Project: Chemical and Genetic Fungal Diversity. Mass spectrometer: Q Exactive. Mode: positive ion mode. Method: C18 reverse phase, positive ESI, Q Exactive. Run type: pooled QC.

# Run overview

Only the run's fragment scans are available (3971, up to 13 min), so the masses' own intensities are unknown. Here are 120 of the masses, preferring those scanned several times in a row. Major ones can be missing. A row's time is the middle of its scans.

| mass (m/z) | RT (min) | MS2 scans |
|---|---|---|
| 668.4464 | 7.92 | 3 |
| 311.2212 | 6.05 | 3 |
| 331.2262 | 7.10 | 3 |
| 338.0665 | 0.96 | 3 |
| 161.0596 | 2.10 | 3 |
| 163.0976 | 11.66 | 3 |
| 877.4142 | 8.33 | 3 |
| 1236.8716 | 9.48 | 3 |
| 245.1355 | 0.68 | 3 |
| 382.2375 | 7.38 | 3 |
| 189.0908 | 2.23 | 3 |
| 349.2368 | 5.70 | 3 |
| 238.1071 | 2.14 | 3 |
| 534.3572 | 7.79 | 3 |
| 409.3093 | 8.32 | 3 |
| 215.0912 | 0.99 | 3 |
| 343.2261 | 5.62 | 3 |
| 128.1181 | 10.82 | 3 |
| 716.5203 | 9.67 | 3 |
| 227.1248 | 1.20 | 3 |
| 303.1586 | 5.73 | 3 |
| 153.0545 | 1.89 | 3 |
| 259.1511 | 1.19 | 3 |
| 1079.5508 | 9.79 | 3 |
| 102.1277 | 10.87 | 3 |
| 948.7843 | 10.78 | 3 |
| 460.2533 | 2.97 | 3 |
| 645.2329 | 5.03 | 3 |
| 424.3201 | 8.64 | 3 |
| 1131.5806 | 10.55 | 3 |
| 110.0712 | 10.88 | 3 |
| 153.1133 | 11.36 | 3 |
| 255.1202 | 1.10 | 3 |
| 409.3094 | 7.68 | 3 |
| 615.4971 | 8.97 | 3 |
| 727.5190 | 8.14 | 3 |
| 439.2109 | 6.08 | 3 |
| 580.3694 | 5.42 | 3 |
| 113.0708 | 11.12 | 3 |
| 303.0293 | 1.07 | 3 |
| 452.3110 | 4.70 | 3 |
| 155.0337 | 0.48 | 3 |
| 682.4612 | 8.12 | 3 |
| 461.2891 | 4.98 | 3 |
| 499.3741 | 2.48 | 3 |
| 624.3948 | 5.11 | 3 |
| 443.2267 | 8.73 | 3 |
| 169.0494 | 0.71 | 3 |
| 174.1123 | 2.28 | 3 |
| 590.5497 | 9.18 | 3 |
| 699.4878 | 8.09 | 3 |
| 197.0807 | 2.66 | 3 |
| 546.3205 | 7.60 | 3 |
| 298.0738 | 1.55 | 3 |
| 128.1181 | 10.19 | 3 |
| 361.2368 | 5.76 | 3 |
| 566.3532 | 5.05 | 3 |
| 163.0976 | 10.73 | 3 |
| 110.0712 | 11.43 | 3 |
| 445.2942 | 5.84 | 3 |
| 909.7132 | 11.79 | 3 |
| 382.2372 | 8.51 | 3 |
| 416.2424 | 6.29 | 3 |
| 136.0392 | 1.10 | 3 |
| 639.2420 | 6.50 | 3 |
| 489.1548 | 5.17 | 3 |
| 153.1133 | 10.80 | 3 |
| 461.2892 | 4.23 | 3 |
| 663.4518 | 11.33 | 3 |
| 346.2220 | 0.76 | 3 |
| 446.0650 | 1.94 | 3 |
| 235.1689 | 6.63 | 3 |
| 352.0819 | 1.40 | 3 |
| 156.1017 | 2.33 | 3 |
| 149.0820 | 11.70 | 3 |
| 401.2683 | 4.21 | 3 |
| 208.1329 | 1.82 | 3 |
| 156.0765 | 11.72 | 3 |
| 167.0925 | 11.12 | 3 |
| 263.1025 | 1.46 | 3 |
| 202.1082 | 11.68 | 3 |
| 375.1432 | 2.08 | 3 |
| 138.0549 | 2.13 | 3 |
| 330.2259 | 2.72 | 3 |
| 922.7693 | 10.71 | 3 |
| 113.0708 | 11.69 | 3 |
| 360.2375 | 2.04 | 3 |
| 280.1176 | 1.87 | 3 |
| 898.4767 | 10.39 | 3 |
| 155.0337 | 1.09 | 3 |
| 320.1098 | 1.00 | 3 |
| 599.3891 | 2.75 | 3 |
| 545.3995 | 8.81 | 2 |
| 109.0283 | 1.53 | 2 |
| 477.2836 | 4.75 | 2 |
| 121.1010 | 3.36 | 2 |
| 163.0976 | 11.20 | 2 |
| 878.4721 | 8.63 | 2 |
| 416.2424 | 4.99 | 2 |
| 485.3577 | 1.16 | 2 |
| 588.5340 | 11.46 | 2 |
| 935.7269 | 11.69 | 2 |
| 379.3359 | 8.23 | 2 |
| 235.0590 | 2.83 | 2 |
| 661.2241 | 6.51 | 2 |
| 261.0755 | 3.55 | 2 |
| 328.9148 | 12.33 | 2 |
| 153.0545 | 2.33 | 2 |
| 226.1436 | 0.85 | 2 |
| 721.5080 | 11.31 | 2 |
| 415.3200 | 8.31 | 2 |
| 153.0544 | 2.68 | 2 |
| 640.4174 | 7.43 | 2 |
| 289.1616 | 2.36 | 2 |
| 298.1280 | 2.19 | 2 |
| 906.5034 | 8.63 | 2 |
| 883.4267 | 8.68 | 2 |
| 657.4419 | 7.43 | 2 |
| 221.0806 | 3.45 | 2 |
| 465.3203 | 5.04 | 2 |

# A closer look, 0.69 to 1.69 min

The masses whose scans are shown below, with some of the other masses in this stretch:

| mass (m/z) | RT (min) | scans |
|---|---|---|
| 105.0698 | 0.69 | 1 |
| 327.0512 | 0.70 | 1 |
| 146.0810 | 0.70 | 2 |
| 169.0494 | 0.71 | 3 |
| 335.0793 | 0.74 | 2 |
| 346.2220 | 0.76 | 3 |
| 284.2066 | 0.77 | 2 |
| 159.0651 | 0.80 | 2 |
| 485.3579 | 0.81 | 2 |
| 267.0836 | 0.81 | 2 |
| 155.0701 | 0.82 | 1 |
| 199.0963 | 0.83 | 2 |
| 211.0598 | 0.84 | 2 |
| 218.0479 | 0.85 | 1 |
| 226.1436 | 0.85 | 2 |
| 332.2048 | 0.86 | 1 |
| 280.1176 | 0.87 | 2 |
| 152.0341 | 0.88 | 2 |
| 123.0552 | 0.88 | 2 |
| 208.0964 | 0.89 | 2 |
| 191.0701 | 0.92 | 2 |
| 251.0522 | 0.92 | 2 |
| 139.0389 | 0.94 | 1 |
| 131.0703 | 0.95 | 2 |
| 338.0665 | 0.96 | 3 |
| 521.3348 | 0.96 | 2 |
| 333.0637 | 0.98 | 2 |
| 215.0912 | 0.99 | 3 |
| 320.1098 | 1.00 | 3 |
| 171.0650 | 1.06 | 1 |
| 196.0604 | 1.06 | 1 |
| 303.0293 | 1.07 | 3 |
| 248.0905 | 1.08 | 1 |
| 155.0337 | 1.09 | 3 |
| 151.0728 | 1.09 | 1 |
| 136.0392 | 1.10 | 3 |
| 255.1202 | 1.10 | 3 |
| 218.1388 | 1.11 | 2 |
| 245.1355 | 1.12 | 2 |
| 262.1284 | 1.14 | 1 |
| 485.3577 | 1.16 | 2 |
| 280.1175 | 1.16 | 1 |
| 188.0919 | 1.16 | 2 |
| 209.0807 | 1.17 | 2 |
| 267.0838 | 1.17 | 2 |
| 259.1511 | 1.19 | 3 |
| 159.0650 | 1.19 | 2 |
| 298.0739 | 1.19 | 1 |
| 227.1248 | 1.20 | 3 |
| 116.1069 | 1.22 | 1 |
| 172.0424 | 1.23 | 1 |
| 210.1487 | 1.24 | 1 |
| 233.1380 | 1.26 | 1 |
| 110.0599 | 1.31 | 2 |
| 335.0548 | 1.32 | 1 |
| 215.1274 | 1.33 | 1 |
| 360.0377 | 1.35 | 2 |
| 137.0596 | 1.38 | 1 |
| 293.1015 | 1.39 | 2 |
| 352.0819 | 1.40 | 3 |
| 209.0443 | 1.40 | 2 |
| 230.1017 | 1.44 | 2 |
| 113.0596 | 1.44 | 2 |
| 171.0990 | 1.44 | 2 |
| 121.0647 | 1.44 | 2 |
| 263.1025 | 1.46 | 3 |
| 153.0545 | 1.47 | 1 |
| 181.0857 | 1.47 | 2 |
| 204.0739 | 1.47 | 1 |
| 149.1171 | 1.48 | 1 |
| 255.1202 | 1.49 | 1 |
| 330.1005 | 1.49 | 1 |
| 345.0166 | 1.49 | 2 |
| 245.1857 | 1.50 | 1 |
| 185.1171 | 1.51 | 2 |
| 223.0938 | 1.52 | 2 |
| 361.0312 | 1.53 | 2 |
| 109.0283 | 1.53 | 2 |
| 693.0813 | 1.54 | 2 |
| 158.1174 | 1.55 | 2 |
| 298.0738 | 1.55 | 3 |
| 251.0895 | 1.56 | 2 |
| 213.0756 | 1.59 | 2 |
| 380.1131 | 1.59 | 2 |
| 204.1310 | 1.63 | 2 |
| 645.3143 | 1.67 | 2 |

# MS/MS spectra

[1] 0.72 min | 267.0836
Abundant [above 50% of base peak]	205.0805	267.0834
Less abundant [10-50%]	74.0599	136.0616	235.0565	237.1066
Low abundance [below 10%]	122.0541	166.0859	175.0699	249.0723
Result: Composition C11H16NaO6+; not identified further. This scan alone may not settle the call. Much of the strong signal is not assigned to this ion.

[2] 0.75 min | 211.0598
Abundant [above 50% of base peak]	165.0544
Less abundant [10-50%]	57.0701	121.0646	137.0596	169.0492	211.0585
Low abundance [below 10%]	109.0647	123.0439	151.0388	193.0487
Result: Likely formula C10H10O5 ([M+H]+, ion C10H11O5+). Estimated probability 0.87.
Annotated peaks: 109.0647 C7H9O+; 121.0646 C8H9O+ (loss of C2H2O4); 123.0439 C7H7O2+ (loss of C3H4O3); 137.0596 C8H9O2+ (loss of C2H2O3); 151.0388 C8H7O3+ (loss of C2H4O2); 165.0544 C9H9O3+ (loss of CH2O2); 169.0492 C8H9O4+ (loss of C2H2O); 193.0487 C10H9O4+ (loss of H2O); 211.0585 C10H11O5+ precursor

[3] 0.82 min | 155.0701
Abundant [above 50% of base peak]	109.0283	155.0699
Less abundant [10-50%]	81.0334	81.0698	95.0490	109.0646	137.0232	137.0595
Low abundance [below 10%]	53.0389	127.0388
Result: Composition C8H11O3+; not identified further. Estimated probability 0.99.
Annotated peaks: 53.0389 C4H5+; 81.0334 C5H5O+ (loss of C3H6O2); 81.0698 C6H9+ (loss of C2H2O3); 95.0490 C6H7O+ (loss of C2H4O2); 109.0283 C6H5O2+ (loss of C2H6O); 109.0646 C7H9O+ (loss of CH2O2); 127.0388 C6H7O3+ (loss of C2H4); 137.0595 C8H9O2+ (loss of H2O); 155.0699 C8H11O3+ precursor

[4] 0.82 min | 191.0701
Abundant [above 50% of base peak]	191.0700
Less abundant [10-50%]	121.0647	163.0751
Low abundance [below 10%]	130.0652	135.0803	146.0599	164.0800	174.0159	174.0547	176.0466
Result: Composition C11H11O3+; not identified further. Estimated probability 0.91.
Annotated peaks: 121.0647 C8H9O+ (loss of C3H2O2); 135.0803 C9H11O+ (loss of C2O2); 163.0751 C10H11O2+ (loss of CO); 191.0700 C11H11O3+ precursor

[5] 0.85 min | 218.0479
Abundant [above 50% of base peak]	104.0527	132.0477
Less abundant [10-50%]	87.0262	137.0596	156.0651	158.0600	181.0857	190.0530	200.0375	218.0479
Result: Likely formula C8H11NO4S ([M+H]+, ion C8H12NO4S+). Estimated probability 0.73.
Annotated peaks: 87.0262 C4H7S+; 104.0527 C4H10NS+; 132.0477 C5H10NOS+ (loss of C3H2O3); 137.0596 C8H9O2+ (loss of H3NO2S); 156.0651 C7H10NO3+ (loss of CH2OS); 190.0530 C7H12NO3S+ (loss of CO); 200.0375 C8H10NO3S+ (loss of H2O); 218.0479 C8H12NO4S+ precursor

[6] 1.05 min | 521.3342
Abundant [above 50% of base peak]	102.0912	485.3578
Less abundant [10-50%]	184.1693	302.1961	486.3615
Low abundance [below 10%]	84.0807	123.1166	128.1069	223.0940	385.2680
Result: Best ion formula, uncertain: C30H46N2NaO4+. Another ion of the same compound would help confirm this. Much of the strong signal is not assigned to this ion.

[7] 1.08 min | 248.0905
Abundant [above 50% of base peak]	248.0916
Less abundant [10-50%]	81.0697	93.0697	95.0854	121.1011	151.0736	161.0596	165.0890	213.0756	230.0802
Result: Best ion formula, uncertain: C13H14NO4+. This scan alone may not settle the call. Estimated probability 0.69.
Annotated peaks: 81.0697 C6H9+; 93.0697 C7H9+; 95.0854 C7H11+; 161.0596 C10H9O2+ (loss of C3H5NO2); 230.0802 C13H12NO3+ (loss of H2O); 248.0916 C13H14NO4+ precursor

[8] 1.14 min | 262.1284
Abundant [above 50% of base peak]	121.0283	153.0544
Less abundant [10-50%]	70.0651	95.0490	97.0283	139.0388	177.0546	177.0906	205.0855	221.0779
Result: Likely formula C11H16O6 ([M+NH4]+, ion C11H20NO6+). Estimated probability 0.97.
Annotated peaks: 95.0490 C6H7O+; 97.0283 C5H5O2+; 121.0283 C7H5O2+; 139.0388 C7H7O3+; 153.0544 C8H9O3+; 177.0546 C10H9O3+

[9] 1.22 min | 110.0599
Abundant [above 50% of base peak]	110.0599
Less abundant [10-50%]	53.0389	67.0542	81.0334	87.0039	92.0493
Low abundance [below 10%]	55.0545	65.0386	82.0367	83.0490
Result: Likely formula C6H7NO ([M+H]+, ion C6H8NO+). Estimated probability 0.96.
Annotated peaks: 53.0389 C4H5+ (loss of C2H3NO); 55.0545 C4H7+ (loss of C2HNO); 65.0386 C5H5+ (loss of CH3NO); 67.0542 C5H7+ (loss of HNCO); 81.0334 C5H5O+ (loss of CH3N); 83.0490 C5H7O+ (loss of HCN); 92.0493 C6H6N+ (loss of H2O); 110.0599 C6H8NO+ precursor

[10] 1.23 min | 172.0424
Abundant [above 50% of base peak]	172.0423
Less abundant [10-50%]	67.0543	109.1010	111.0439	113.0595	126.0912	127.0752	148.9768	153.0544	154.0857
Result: Best ion formula, uncertain: C7H10NO2S+. May be an in-source fragment.

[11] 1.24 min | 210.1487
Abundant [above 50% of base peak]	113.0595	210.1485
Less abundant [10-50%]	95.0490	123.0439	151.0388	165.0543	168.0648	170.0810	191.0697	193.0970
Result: Composition C12H20NO2+; not identified further. This scan alone may not settle the call. Estimated probability 0.96.
Annotated peaks: 95.0490 C6H7O+; 113.0595 C6H9O2+ (loss of C6H11N); 123.0439 C7H7O2+ (loss of C5H13N); 210.1485 C12H20NO2+ precursor

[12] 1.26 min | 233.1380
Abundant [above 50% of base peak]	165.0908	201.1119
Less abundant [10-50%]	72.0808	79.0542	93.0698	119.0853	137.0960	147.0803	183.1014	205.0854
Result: Likely formula C11H20O5 ([M+H]+, ion C11H21O5+). Estimated probability 0.93.
Annotated peaks: 79.0542 C6H7+; 93.0698 C7H9+; 119.0853 C9H11+; 137.0960 C9H13O+; 147.0803 C10H11O+; 165.0908 C10H13O2+; 183.1014 C10H15O3+; 201.1119 C10H17O4+ (loss of CH4O)

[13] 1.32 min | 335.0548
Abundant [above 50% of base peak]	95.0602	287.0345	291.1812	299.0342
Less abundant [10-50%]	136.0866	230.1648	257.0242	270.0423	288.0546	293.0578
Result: Best ion formula, uncertain: C13H17Cl2N2O4+. Estimated probability 0.78.
Annotated peaks: 95.0602 C5H7N2+; 257.0242 C11H11Cl2N2O+ (loss of C2H6O3); 287.0345 C12H13Cl2N2O2+ (loss of CH4O2); 293.0578 C12H17Cl2NO3+•; 299.0342 C13H13Cl2N2O2+ (loss of 2 H2O)

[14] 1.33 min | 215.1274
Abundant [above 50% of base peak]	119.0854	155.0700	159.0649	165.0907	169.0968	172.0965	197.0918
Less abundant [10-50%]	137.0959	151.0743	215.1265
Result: Elutes with scan 12, and the two masses fit one molecule, C11H20O5, as [M+H]+ there and [M+H-H2O]+ here. Without that clue: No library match. Formula: undetermined. Losses from the precursor: C4H8 to 159.0649. Small ions: 172.0965 C8H14NO3+, 169.0968 C8H13N2O2+, 159.0649 C7H11O4+, 155.0700 C8H11O3+, 137.0959 C9H13O+.

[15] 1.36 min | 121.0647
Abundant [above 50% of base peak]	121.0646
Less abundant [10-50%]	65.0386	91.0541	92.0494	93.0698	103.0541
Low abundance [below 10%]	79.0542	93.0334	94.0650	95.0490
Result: Composition C8H9O+; not identified further. Estimated probability 1.00. Likely class: Benzene and substituted derivatives.
Annotated peaks: 65.0386 C5H5+ (loss of C3H4O); 79.0542 C6H7+ (loss of C2H2O); 91.0541 C7H7+ (loss of CH2O); 93.0334 C6H5O+ (loss of C2H4); 93.0698 C7H9+ (loss of CO); 95.0490 C6H7O+ (loss of C2H2); 103.0541 C8H7+ (loss of H2O); 121.0646 C8H9O+ precursor

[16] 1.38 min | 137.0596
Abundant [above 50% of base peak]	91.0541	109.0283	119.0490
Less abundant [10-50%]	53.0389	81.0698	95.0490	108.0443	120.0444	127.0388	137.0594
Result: Composition C8H9O2+; not identified further. Estimated probability 1.00.
Annotated peaks: 53.0389 C4H5+ (loss of C4H4O2); 81.0698 C6H9+ (loss of C2O2); 91.0541 C7H7+ (loss of CH2O2); 95.0490 C6H7O+ (loss of C2H2O); 109.0283 C6H5O2+ (loss of C2H4); 119.0490 C8H7O+ (loss of H2O); 137.0594 C8H9O2+ precursor

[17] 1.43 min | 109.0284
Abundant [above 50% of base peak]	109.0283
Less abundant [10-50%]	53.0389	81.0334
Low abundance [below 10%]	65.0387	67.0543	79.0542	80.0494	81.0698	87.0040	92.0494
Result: Tentatively 5-Hydroxymethyl-2-furancarboxaldehyde, O=Cc1ccc(CO)o1 or a related isomer (C6H6O3, [M+H-H2O]+). Estimated probability 0.54.
Annotated peaks: 53.0389 C4H5+ (loss of C2O2); 81.0334 C5H5O+ (loss of CO); 109.0283 C6H5O2+ precursor
Structure candidates, most likely first: 5-Hydroxymethyl-2-furancarboxaldehyde, O=Cc1ccc(CO)o1 as [M+H-H2O]+: 0.27; 1,4-benzoquinone, O=C1C=CC(=O)C=C1 as [M+H]+: 0.04; not listed: 0.69

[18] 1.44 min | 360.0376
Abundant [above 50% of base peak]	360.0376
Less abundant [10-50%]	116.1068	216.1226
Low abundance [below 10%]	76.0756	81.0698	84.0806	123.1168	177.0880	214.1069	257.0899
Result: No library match. Formula: undetermined. Small ions: 123.1168 C9H15+, 116.1068 C6H14NO+, 84.0806 C5H10N+, 81.0698 C6H9+, 76.0756 C3H10NO+.

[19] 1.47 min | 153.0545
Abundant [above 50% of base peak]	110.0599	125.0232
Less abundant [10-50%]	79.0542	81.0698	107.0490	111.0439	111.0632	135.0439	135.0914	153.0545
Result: Composition C8H9O3+; not identified further. Estimated probability 1.00.
Annotated peaks: 79.0542 C6H7+ (loss of C2H2O3); 81.0698 C6H9+ (loss of C2O3); 107.0490 C7H7O+ (loss of CH2O2); 111.0439 C6H7O2+ (loss of C2H2O); 125.0232 C6H5O3+ (loss of C2H4); 135.0439 C8H7O2+ (loss of H2O); 153.0545 C8H9O3+ precursor

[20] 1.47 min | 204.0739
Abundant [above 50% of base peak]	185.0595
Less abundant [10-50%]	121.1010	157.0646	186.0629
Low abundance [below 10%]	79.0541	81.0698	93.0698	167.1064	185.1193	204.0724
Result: Likely formula C12H10O3 ([M+H]+, ion C12H11O3+). What was isolated is the M+1 isotope of that ion. Estimated probability 0.76.

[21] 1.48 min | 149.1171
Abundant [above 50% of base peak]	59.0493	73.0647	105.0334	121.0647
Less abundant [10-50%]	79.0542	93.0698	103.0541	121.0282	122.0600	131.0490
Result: Likely formula C7H16O3 ([M+H]+, ion C7H17O3+).

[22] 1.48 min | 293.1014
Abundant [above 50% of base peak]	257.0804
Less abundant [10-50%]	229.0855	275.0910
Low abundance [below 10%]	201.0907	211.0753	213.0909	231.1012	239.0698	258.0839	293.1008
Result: C15H16O6, seen as [M+H]+. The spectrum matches Altenuene, COc1cc(O)c2c(c1)C1=CC(O)C(O)CC1(C)OC2=O (MSI level 2). Compound class: Organoheterocyclic compounds > Benzopyrans.
Annotated peaks: 201.0907 C13H13O2+ (loss of C2H4O4); 211.0753 C14H11O2+; 213.0909 C14H13O2+ (loss of CH4O4); 229.0855 C14H13O3+ (loss of CH2O2 + H2O); 231.1012 C14H15O3+ (loss of CH2O3); 239.0698 C15H11O3+ (loss of 3 H2O); 257.0804 C15H13O4+ (loss of 2 H2O); 275.0910 C15H15O5+ (loss of H2O); 293.1008 C15H17O6+ precursor

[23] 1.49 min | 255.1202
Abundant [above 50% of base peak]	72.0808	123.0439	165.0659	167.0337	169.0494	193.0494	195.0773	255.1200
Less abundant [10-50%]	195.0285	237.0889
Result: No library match. Formula: undetermined. Small ions: 72.0808 C4H10N+.

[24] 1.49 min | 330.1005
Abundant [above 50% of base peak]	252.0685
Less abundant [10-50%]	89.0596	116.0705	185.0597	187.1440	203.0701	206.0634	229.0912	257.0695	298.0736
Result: Likely formula C14H19NO6S ([M+H]+, ion C14H20NO6S+). This scan alone may not settle the call. Estimated probability 0.81.
Annotated peaks: 89.0596 C4H9O2+; 116.0705 C5H10NO2+; 185.0597 C12H9O2+; 203.0701 C12H11O3+; 206.0634 C11H12NOS+; 252.0685 C12H14NO3S+ (loss of C2H6O3); 298.0736 C13H16NO5S+ (loss of CH4O)

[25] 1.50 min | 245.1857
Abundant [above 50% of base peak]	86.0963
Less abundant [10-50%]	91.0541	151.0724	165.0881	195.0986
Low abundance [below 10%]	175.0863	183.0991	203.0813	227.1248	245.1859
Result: Likely formula C12H24N2O3 ([M+H]+, ion C12H25N2O3+). Estimated probability 0.99. Likely class: Carboxylic acids and derivatives.
Annotated peaks: 86.0963 C5H12N+; 91.0541 C7H7+; 245.1859 C12H25N2O3+ precursor
Structure candidates for C12H24N2O3 [M+H]+, most likely first: Isoleucylisoleucine, CCC(C)C(N)C(=O)NC(C(=O)O)C(C)CC: 0.09; H-Leu-Ile-OH, CCC(C)C(NC(=O)C(N)CC(C)C)C(=O)O: 0.08; Leucylleucine, CC(C)CC(N)C(=O)NC(CC(C)C)C(=O)O: 0.07; H-Ile-Leu-OH, CCC(C)C(N)C(=O)NC(CC(C)C)C(=O)O: 0.05; not listed: 0.71

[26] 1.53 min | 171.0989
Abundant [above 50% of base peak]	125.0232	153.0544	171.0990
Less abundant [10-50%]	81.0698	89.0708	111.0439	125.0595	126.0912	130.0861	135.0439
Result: Elutes with scan 21, and the two masses fit one molecule, C7H16O3, as [M+H]+ there and [M+Na]+ here. Going by this scan only: Best ion formula, uncertain: C5H11N6O+. The call may need more than this one scan.

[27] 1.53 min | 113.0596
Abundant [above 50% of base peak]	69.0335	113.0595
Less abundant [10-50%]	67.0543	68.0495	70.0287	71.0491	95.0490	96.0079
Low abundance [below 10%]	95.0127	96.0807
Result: Composition C6H9O2+; not identified further. Estimated probability 1.00.
Annotated peaks: 67.0543 C5H7+ (loss of CH2O2); 69.0335 C4H5O+ (loss of C2H4O); 71.0491 C4H7O+ (loss of C2H2O); 95.0490 C6H7O+ (loss of H2O); 113.0595 C6H9O2+ precursor
Structure candidates for C6H10O3 [M+H-H2O]+, most likely first: (Hydroxyethyl)methacrylate, C=C(C)C(=O)OCCO: 0.14; not listed: 0.86

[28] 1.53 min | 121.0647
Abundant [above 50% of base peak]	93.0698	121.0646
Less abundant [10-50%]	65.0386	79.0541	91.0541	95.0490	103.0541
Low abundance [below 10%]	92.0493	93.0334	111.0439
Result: Composition C8H9O+; not identified further. Estimated probability 1.00. Likely class: Benzene and substituted derivatives.
Annotated peaks: 65.0386 C5H5+ (loss of C3H4O); 79.0541 C6H7+ (loss of C2H2O); 91.0541 C7H7+ (loss of CH2O); 93.0334 C6H5O+ (loss of C2H4); 93.0698 C7H9+ (loss of CO); 95.0490 C6H7O+ (loss of C2H2); 103.0541 C8H7+ (loss of H2O); 121.0646 C8H9O+ precursor

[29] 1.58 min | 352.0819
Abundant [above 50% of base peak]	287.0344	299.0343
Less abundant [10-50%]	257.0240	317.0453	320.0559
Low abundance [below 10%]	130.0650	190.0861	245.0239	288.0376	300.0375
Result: Tentatively CC(=O)Nc1ccc(C(O)C(CO)NC(=O)C(Cl)Cl)cc1 (C13H16Cl2N2O4, [M+NH4]+). Estimated probability 0.67. Likely class: Benzene and substituted derivatives.
Annotated peaks: 130.0650 C9H8N+; 190.0861 C11H12NO2+; 245.0239 C10H11Cl2N2O+; 257.0240 C11H11Cl2N2O+; 287.0344 C12H13Cl2N2O2+; 299.0343 C13H13Cl2N2O2+ (loss of 2 H2O + NH3); 317.0453 C13H15Cl2N2O3+ (loss of H2O + NH3); 320.0559 C12H16Cl2N3O3+ (loss of CH4O)
Structure candidates for C13H16Cl2N2O4 [M+NH4]+, most likely first: CC(=O)Nc1ccc(C(O)C(CO)NC(=O)C(Cl)Cl)cc1: 0.67; CC(=O)Nc1cccc(C(O)C(CO)NC(=O)C(Cl)Cl)c1 (in silico): 0.03; not listed: 0.30

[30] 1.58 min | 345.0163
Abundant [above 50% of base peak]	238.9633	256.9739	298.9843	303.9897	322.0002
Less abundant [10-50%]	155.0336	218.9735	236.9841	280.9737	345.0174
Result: Reads as inorganic or metal-containing ion. Estimated probability 0.80.

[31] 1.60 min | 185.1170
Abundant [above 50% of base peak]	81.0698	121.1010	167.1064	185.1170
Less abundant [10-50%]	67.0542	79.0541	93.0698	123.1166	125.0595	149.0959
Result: Composition C10H17O3+; not identified further. Estimated probability 1.00.
Annotated peaks: 67.0542 C5H7+; 79.0541 C6H7+; 81.0698 C6H9+; 93.0698 C7H9+ (loss of C3H8O3); 121.1010 C9H13+ (loss of CH2O2 + H2O); 123.1166 C9H15+ (loss of CH2O3); 125.0595 C7H9O2+ (loss of C3H8O); 149.0959 C10H13O+ (loss of 2 H2O); 167.1064 C10H15O2+ (loss of H2O); 185.1170 C10H17O3+ precursor

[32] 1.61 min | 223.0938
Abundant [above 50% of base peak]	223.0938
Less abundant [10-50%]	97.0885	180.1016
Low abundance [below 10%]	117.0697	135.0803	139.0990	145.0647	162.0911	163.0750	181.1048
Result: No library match. Formula: undetermined.

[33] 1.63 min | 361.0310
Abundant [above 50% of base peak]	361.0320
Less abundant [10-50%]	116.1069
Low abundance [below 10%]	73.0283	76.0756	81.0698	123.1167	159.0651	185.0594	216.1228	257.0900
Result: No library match. Formula: undetermined. Small ions: 159.0651 C7H11O4+, 123.1167 C9H15+, 116.1069 C6H14NO+, 81.0698 C6H9+, 76.0756 C3H10NO+, 73.0283 C3H5O2+.

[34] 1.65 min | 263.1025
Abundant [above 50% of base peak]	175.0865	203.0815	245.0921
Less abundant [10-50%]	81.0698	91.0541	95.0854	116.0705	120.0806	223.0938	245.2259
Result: Tentatively O=C(O)CC1NC(=O)C(Cc2ccccc2)NC1=O or a related isomer (C13H14N2O4, [M+H]+). Estimated probability 0.60. Likely class: Carboxylic acids and derivatives.
Annotated peaks: 81.0698 C6H9+; 91.0541 C7H7+; 95.0854 C7H11+; 116.0705 C5H10NO2+; 120.0806 C8H10N+; 175.0865 C10H11N2O+ (loss of C3H4O3); 203.0815 C11H11N2O2+ (loss of C2H4O2); 245.0921 C13H13N2O3+ (loss of H2O)

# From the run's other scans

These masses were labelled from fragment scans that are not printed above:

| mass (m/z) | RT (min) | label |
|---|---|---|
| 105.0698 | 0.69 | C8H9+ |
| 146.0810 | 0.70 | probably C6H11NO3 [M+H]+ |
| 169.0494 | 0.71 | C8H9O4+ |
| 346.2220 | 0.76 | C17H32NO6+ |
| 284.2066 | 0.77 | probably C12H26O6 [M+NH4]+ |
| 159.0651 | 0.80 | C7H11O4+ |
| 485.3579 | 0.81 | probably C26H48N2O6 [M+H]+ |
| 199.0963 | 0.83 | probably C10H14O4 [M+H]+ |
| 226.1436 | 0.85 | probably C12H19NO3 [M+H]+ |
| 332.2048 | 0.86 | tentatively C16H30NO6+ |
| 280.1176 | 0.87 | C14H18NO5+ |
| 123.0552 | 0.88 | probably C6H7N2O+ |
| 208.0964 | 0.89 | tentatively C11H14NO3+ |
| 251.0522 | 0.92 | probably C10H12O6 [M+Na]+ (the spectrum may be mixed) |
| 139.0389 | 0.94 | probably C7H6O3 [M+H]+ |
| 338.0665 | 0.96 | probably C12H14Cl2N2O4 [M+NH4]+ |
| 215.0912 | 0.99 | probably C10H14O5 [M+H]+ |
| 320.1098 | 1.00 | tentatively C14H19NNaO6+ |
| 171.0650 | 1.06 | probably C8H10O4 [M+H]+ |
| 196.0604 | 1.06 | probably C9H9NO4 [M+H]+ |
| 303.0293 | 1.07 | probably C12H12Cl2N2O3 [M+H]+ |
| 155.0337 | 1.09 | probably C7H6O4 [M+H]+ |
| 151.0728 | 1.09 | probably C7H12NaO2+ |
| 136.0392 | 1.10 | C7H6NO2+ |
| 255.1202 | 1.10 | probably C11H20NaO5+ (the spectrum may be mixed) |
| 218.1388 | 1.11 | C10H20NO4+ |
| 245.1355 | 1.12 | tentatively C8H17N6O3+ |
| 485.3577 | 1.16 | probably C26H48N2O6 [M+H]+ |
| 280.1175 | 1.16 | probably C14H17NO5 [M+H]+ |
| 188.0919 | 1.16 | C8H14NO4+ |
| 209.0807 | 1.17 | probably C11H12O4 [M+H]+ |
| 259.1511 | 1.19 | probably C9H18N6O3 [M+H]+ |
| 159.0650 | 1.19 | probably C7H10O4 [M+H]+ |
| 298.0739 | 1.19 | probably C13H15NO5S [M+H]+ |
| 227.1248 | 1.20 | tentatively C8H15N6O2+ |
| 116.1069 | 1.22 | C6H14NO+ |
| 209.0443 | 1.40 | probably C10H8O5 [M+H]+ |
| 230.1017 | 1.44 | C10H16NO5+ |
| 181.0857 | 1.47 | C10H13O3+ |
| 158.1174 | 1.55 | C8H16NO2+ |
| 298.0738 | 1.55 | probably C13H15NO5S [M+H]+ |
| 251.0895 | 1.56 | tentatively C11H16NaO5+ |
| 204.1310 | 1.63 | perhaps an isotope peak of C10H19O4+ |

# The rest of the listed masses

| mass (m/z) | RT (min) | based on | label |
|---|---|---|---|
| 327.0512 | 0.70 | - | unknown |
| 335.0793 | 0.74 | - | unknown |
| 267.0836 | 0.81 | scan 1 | probably C11H16NaO6+ (the spectrum may be mixed) |
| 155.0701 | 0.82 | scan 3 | C8H11O3+ |
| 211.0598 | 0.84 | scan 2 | probably C10H10O5 [M+H]+ |
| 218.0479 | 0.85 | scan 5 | probably C8H11NO4S [M+H]+ |
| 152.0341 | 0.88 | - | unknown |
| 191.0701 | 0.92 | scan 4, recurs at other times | C11H11O3+ (perhaps background, or a peak's tail) |
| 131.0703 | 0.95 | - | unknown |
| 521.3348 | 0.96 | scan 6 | tentatively C30H46N2NaO4+ (the spectrum may be mixed) |
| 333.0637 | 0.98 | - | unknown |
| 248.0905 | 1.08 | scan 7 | tentatively C13H14NO4+ |
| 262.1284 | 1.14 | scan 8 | probably C11H16O6 [M+NH4]+ |
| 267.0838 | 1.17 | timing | probably [M+Na]+ of the molecule that gives 262.1284 (C11H16O6) |
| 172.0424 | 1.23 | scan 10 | tentatively C7H10NO2S+ |
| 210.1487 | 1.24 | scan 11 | probably C12H20NO2+ |
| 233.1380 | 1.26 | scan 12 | probably C11H20O5 [M+H]+ |
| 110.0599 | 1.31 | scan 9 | probably C6H7NO [M+H]+ |
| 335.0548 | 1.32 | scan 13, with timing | probably [M+H]+ of the molecule that gives 352.0819 (tentatively CC(=O)Nc1ccc(C(O)C(CO)NC(=O)C(Cl)Cl)cc1) |
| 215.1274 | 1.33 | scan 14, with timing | probably [M+H-H2O]+ of the molecule that gives 233.1380 (C11H20O5) |
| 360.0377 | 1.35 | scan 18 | unknown |
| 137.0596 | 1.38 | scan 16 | C8H9O2+ |
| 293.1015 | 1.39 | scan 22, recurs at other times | putatively Altenuene, C15H16O6 [M+H]+ (perhaps background, or a peak's tail) |
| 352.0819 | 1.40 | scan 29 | tentatively CC(=O)Nc1ccc(C(O)C(CO)NC(=O)C(Cl)Cl)cc1, C13H16Cl2N2O4 [M+NH4]+ |
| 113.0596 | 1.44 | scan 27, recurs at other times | C6H9O2+ (perhaps background, or a peak's tail) |
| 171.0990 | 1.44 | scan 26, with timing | tentatively C5H11N6O+, though it may just be [M+Na]+ of the molecule that gives 149.1171 (C7H16O3) |
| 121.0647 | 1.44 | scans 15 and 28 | C8H9O+ |
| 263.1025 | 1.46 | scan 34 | tentatively O=C(O)CC1NC(=O)C(Cc2ccccc2)NC1=O or an isomer, C13H14N2O4 [M+H]+ |
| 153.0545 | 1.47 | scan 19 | C8H9O3+, in a PEG-type series, so probably a contaminant |
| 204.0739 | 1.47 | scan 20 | perhaps an isotope peak of C12H11O3+ |
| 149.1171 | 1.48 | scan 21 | probably C7H16O3 [M+H]+ |
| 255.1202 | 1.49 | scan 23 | unknown |
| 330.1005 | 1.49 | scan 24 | probably C14H19NO6S [M+H]+ |
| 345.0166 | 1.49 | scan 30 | probably an inorganic or metal-containing ion |
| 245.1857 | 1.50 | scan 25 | probably C12H24N2O3 [M+H]+ |
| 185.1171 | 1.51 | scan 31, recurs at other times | C10H17O3+ (perhaps background, or a peak's tail) |
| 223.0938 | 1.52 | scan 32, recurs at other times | unknown (perhaps background, or a peak's tail) |
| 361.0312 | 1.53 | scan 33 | unknown |
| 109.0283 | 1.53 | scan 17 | tentatively 5-Hydroxymethyl-2-furancarboxaldehyde or an isomer, C6H6O3 [M+H-H2O]+, though it lies in a PEG-type series |
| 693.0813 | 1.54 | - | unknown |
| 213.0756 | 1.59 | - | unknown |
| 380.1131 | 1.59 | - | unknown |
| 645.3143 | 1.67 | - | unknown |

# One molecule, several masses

- At 1.14 min, 2 masses probably come from one molecule, C11H16O6: 262.1284 [M+NH4]+ and 267.0838 [M+Na]+.
- At 1.26 min, 2 masses probably come from one molecule, C11H20O5: 233.1380 [M+H]+ and 215.1274 [M+H-H2O]+.
- At 1.40 min, 2 masses probably come from one molecule, tentatively CC(=O)Nc1ccc(C(O)C(CO)NC(=O)C(Cl)Cl)cc1 (C13H16Cl2N2O4): 352.0819 [M+NH4]+ and 335.0548 [M+H]+.